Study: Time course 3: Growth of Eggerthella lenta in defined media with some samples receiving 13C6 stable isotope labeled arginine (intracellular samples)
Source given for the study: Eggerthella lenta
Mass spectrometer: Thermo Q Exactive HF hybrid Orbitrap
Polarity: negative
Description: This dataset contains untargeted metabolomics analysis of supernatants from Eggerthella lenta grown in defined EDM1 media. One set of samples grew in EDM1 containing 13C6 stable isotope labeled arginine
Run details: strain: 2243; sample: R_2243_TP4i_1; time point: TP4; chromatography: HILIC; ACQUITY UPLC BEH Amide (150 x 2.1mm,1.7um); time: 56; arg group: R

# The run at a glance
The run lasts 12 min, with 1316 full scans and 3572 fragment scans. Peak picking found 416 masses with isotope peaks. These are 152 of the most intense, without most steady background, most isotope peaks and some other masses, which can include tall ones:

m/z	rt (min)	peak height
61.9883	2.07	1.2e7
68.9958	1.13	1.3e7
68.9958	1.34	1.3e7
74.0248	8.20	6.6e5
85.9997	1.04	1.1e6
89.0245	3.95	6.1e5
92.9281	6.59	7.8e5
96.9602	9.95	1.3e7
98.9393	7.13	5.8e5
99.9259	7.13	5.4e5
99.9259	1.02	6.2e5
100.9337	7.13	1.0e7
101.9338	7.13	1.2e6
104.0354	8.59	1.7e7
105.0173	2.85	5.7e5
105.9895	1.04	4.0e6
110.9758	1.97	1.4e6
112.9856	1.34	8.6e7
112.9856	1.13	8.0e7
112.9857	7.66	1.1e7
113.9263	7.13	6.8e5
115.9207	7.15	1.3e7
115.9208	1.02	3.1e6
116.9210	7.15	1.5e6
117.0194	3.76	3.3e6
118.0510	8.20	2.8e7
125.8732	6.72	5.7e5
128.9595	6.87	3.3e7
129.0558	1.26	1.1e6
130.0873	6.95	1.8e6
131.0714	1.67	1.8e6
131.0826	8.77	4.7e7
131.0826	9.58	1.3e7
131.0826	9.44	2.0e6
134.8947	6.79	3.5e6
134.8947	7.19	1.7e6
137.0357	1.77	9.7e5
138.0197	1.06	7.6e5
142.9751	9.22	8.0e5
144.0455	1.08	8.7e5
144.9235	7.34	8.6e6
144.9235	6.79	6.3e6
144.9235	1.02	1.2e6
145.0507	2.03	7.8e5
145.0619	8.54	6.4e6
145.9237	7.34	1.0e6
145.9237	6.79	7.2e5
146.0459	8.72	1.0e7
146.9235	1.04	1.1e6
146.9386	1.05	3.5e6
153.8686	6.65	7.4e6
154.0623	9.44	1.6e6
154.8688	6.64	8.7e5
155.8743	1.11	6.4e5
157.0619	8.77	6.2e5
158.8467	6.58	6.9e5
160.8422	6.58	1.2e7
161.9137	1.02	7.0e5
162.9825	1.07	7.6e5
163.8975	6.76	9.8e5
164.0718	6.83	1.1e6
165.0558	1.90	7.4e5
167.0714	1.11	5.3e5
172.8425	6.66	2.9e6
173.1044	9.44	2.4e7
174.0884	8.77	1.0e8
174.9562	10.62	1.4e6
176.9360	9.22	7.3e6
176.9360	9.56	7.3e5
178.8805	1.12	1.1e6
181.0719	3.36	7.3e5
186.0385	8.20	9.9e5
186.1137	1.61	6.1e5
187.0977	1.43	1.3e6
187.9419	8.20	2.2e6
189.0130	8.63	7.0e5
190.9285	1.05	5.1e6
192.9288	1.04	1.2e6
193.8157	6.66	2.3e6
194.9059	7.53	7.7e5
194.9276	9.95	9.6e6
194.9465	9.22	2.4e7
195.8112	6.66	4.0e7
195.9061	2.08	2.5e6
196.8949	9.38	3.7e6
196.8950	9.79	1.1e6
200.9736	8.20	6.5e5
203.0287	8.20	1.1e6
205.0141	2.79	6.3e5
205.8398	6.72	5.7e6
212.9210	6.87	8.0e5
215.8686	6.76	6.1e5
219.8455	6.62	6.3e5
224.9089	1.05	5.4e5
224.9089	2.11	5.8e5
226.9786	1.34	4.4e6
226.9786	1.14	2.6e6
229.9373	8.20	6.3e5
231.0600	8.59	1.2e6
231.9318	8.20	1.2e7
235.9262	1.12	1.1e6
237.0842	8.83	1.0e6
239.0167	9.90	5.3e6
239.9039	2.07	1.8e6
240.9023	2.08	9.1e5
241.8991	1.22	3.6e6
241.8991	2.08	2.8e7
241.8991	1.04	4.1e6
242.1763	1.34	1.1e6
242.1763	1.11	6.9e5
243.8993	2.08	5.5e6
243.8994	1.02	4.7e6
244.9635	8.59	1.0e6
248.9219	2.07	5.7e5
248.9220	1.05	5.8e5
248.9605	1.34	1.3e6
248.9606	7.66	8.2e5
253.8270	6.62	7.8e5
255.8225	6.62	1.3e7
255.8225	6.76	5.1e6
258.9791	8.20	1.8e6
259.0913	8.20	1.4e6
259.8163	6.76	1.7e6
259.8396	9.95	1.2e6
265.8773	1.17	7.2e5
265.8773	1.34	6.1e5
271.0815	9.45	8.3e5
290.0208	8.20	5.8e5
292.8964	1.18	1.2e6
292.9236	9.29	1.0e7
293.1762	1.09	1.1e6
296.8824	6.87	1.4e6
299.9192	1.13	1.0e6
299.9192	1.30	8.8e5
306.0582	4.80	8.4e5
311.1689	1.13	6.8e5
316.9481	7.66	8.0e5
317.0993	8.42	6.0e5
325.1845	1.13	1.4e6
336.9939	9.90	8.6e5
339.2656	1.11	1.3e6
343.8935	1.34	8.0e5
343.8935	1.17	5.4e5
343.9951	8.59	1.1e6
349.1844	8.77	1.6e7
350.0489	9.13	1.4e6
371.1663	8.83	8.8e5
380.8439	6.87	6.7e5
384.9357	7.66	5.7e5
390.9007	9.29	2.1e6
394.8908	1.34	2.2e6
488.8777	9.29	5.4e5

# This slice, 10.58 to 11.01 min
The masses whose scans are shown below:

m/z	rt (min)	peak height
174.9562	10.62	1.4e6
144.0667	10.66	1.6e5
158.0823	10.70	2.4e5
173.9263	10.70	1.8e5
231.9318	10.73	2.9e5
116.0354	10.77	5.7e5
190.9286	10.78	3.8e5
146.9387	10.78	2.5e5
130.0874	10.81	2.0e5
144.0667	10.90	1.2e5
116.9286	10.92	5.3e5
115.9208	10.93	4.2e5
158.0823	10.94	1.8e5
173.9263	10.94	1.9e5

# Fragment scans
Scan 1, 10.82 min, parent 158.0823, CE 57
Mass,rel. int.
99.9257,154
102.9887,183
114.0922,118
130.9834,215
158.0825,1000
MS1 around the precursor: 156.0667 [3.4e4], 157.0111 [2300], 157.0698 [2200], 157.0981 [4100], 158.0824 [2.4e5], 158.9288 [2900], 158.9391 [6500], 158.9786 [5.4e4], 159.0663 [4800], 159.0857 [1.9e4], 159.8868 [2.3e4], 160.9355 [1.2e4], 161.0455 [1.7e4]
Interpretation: C7H12NO3-; most likely C7H13NO3 as [M-H]-. No structure assigned.

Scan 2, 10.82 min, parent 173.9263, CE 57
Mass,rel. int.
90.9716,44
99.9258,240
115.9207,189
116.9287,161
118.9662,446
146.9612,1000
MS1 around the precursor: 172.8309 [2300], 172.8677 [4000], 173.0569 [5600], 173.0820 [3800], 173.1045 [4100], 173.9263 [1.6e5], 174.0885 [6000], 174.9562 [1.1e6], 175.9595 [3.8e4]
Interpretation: Reads as inorganic or metal-containing ion. Confidence 0.80.

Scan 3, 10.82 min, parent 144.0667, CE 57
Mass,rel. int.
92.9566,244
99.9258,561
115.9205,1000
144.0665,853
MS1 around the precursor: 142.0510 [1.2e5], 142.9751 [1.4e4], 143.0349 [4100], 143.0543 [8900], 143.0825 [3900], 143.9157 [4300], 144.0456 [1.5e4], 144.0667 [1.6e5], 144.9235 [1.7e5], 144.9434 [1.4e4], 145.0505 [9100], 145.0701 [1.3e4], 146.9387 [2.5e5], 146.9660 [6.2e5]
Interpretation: Best ion formula, uncertain: C6H10NO3-. A better scan would help confirm this.

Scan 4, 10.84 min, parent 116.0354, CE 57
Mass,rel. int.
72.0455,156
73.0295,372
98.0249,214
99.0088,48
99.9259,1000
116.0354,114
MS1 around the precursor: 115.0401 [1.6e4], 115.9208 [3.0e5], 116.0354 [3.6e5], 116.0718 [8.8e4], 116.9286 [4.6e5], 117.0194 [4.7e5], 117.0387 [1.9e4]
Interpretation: Composition C4H6NO3-; not identified further. Some main peaks are unassigned, so the spectrum may be mixed. The spectrum may be mixed.

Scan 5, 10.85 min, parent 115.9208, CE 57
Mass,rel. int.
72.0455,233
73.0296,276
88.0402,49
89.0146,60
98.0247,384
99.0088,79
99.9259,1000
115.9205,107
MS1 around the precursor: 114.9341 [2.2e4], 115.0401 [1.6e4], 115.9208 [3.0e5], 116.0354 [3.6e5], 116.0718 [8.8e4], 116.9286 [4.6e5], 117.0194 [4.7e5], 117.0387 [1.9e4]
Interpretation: Not annotated. The spectrum may be mixed.

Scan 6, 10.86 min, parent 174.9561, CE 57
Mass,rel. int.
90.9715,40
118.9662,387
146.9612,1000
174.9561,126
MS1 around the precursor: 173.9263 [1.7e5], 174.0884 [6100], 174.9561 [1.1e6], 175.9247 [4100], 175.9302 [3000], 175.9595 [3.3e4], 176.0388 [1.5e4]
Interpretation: Probably not a sample metabolite as such: calcium adduct ion, CaC3H3O6-. Confidence 0.89.

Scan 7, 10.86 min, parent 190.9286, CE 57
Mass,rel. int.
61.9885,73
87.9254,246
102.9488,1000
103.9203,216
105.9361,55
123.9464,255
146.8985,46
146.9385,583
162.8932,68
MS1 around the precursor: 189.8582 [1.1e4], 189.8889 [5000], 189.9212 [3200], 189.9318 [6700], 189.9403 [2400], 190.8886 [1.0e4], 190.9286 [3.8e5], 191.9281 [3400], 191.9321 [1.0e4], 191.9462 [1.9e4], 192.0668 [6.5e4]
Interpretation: Reads as inorganic or metal-containing ion. Confidence 0.80.

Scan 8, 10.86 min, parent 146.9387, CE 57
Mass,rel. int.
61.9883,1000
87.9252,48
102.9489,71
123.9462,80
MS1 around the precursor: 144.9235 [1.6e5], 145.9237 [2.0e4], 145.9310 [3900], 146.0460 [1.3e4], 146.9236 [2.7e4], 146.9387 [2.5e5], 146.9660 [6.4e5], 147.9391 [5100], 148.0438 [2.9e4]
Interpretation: Reads as inorganic or metal-containing ion. Confidence 0.80. The spectrum may be mixed.

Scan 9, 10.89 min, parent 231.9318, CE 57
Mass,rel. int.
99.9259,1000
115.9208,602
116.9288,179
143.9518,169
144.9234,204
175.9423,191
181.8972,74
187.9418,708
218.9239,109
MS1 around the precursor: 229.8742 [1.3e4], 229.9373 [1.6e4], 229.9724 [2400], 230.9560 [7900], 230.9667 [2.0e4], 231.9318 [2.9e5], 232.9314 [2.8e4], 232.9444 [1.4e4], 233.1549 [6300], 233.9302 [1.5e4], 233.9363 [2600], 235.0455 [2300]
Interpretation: Reads as inorganic or metal-containing ion. Confidence 0.80.

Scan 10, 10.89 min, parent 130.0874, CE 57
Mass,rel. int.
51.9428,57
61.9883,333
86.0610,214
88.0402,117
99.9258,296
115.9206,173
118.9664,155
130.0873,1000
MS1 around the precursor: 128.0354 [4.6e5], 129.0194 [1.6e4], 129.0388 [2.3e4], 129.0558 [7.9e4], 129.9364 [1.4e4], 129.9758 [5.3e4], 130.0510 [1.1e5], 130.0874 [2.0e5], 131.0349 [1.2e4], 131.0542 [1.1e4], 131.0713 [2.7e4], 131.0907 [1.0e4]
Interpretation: Composition C6H12NO2-; not identified further.

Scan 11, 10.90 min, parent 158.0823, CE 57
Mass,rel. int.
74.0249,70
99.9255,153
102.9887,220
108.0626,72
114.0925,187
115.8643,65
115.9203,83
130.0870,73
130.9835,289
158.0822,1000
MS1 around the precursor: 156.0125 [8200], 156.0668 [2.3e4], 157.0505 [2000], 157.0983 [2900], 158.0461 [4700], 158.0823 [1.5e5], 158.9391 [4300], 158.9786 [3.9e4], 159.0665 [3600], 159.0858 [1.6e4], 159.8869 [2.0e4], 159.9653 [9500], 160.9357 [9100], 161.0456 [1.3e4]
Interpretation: C7H12NO3-; most likely C7H13NO3 as [M-H]-. No structure assigned.

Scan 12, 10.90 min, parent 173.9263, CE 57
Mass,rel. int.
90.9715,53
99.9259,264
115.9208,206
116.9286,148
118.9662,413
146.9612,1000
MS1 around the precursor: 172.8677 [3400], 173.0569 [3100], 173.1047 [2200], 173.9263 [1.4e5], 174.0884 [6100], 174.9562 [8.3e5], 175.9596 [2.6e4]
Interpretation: Reads as inorganic or metal-containing ion. Confidence 0.80.

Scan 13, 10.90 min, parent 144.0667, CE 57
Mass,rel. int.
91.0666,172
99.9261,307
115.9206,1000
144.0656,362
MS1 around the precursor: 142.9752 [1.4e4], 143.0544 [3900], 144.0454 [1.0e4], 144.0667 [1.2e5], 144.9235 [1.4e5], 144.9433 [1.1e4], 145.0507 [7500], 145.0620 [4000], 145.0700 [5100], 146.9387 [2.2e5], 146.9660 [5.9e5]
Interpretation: Composition C6H10NO3-; not identified further. A better scan would help confirm this. Some main peaks are unassigned, so the spectrum may be mixed.

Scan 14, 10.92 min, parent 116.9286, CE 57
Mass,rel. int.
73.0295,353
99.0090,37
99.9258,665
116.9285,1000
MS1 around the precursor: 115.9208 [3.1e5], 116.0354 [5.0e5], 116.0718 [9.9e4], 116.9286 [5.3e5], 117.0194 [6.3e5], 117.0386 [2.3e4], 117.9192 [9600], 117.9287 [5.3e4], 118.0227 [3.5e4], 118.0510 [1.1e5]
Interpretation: No confident match or formula. The spectrum may be mixed.

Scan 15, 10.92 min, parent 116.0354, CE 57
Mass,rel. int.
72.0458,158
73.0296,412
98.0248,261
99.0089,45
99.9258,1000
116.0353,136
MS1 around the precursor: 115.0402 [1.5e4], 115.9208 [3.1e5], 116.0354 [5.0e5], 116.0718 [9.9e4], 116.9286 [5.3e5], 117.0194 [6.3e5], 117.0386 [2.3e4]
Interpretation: Composition C4H6NO3-; not identified further.

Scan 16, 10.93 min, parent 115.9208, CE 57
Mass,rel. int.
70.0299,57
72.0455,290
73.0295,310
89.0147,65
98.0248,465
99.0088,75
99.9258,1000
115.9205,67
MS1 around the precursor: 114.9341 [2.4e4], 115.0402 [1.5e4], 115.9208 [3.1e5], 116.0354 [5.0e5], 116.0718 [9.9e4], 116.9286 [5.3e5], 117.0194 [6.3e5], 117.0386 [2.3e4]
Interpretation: No annotation. The spectrum may be mixed.

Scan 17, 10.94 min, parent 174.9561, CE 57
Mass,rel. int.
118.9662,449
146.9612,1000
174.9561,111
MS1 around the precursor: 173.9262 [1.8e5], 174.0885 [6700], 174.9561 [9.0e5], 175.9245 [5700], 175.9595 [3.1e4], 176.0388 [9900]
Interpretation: Probably not a sample metabolite as such: calcium adduct ion, CaC3H3O6-. Confidence 0.89.

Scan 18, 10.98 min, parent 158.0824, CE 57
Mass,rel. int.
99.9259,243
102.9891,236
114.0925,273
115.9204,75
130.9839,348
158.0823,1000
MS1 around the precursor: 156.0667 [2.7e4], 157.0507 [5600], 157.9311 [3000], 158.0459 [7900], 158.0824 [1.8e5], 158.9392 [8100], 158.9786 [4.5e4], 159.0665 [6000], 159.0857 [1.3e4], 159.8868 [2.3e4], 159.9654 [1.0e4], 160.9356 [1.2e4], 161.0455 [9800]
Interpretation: C7H12NO3-; most likely C7H13NO3 as [M-H]-. No structure assigned.

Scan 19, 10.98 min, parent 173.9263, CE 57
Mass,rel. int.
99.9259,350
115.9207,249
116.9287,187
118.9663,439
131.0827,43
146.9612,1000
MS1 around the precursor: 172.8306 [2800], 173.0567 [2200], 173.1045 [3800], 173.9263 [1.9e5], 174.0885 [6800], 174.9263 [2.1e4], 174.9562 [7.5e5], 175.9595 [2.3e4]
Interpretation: Reads as inorganic or metal-containing ion. Confidence 0.80.

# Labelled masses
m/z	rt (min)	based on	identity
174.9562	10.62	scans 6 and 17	probably a calcium adduct ion
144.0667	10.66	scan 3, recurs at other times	tentatively C6H10NO3- (perhaps background, or a peak's tail)
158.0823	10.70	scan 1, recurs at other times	probably C7H13NO3 [M-H]- (perhaps background, or a peak's tail)
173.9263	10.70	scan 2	probably an inorganic or metal-containing ion
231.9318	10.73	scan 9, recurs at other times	probably an inorganic or metal-containing ion (perhaps background, or a peak's tail)
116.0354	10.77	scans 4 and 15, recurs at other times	probably C4H6NO3- (the spectrum may be mixed) (perhaps background, or a peak's tail)
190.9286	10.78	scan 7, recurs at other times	probably an inorganic or metal-containing ion (perhaps background, or a peak's tail)
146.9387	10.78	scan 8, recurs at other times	probably an inorganic or metal-containing ion (perhaps background, or a peak's tail)
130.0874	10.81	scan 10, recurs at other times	probably C6H12NO2- (perhaps background, or a peak's tail)
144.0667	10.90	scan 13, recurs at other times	probably C6H10NO3- (the spectrum may be mixed) (perhaps background, or a peak's tail)
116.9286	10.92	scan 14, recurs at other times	not assigned (perhaps background, or a peak's tail)
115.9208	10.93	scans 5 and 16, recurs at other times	not assigned (perhaps background, or a peak's tail)
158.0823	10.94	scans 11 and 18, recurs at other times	probably C7H13NO3 [M-H]- (perhaps background, or a peak's tail)
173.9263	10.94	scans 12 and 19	probably an inorganic or metal-containing ion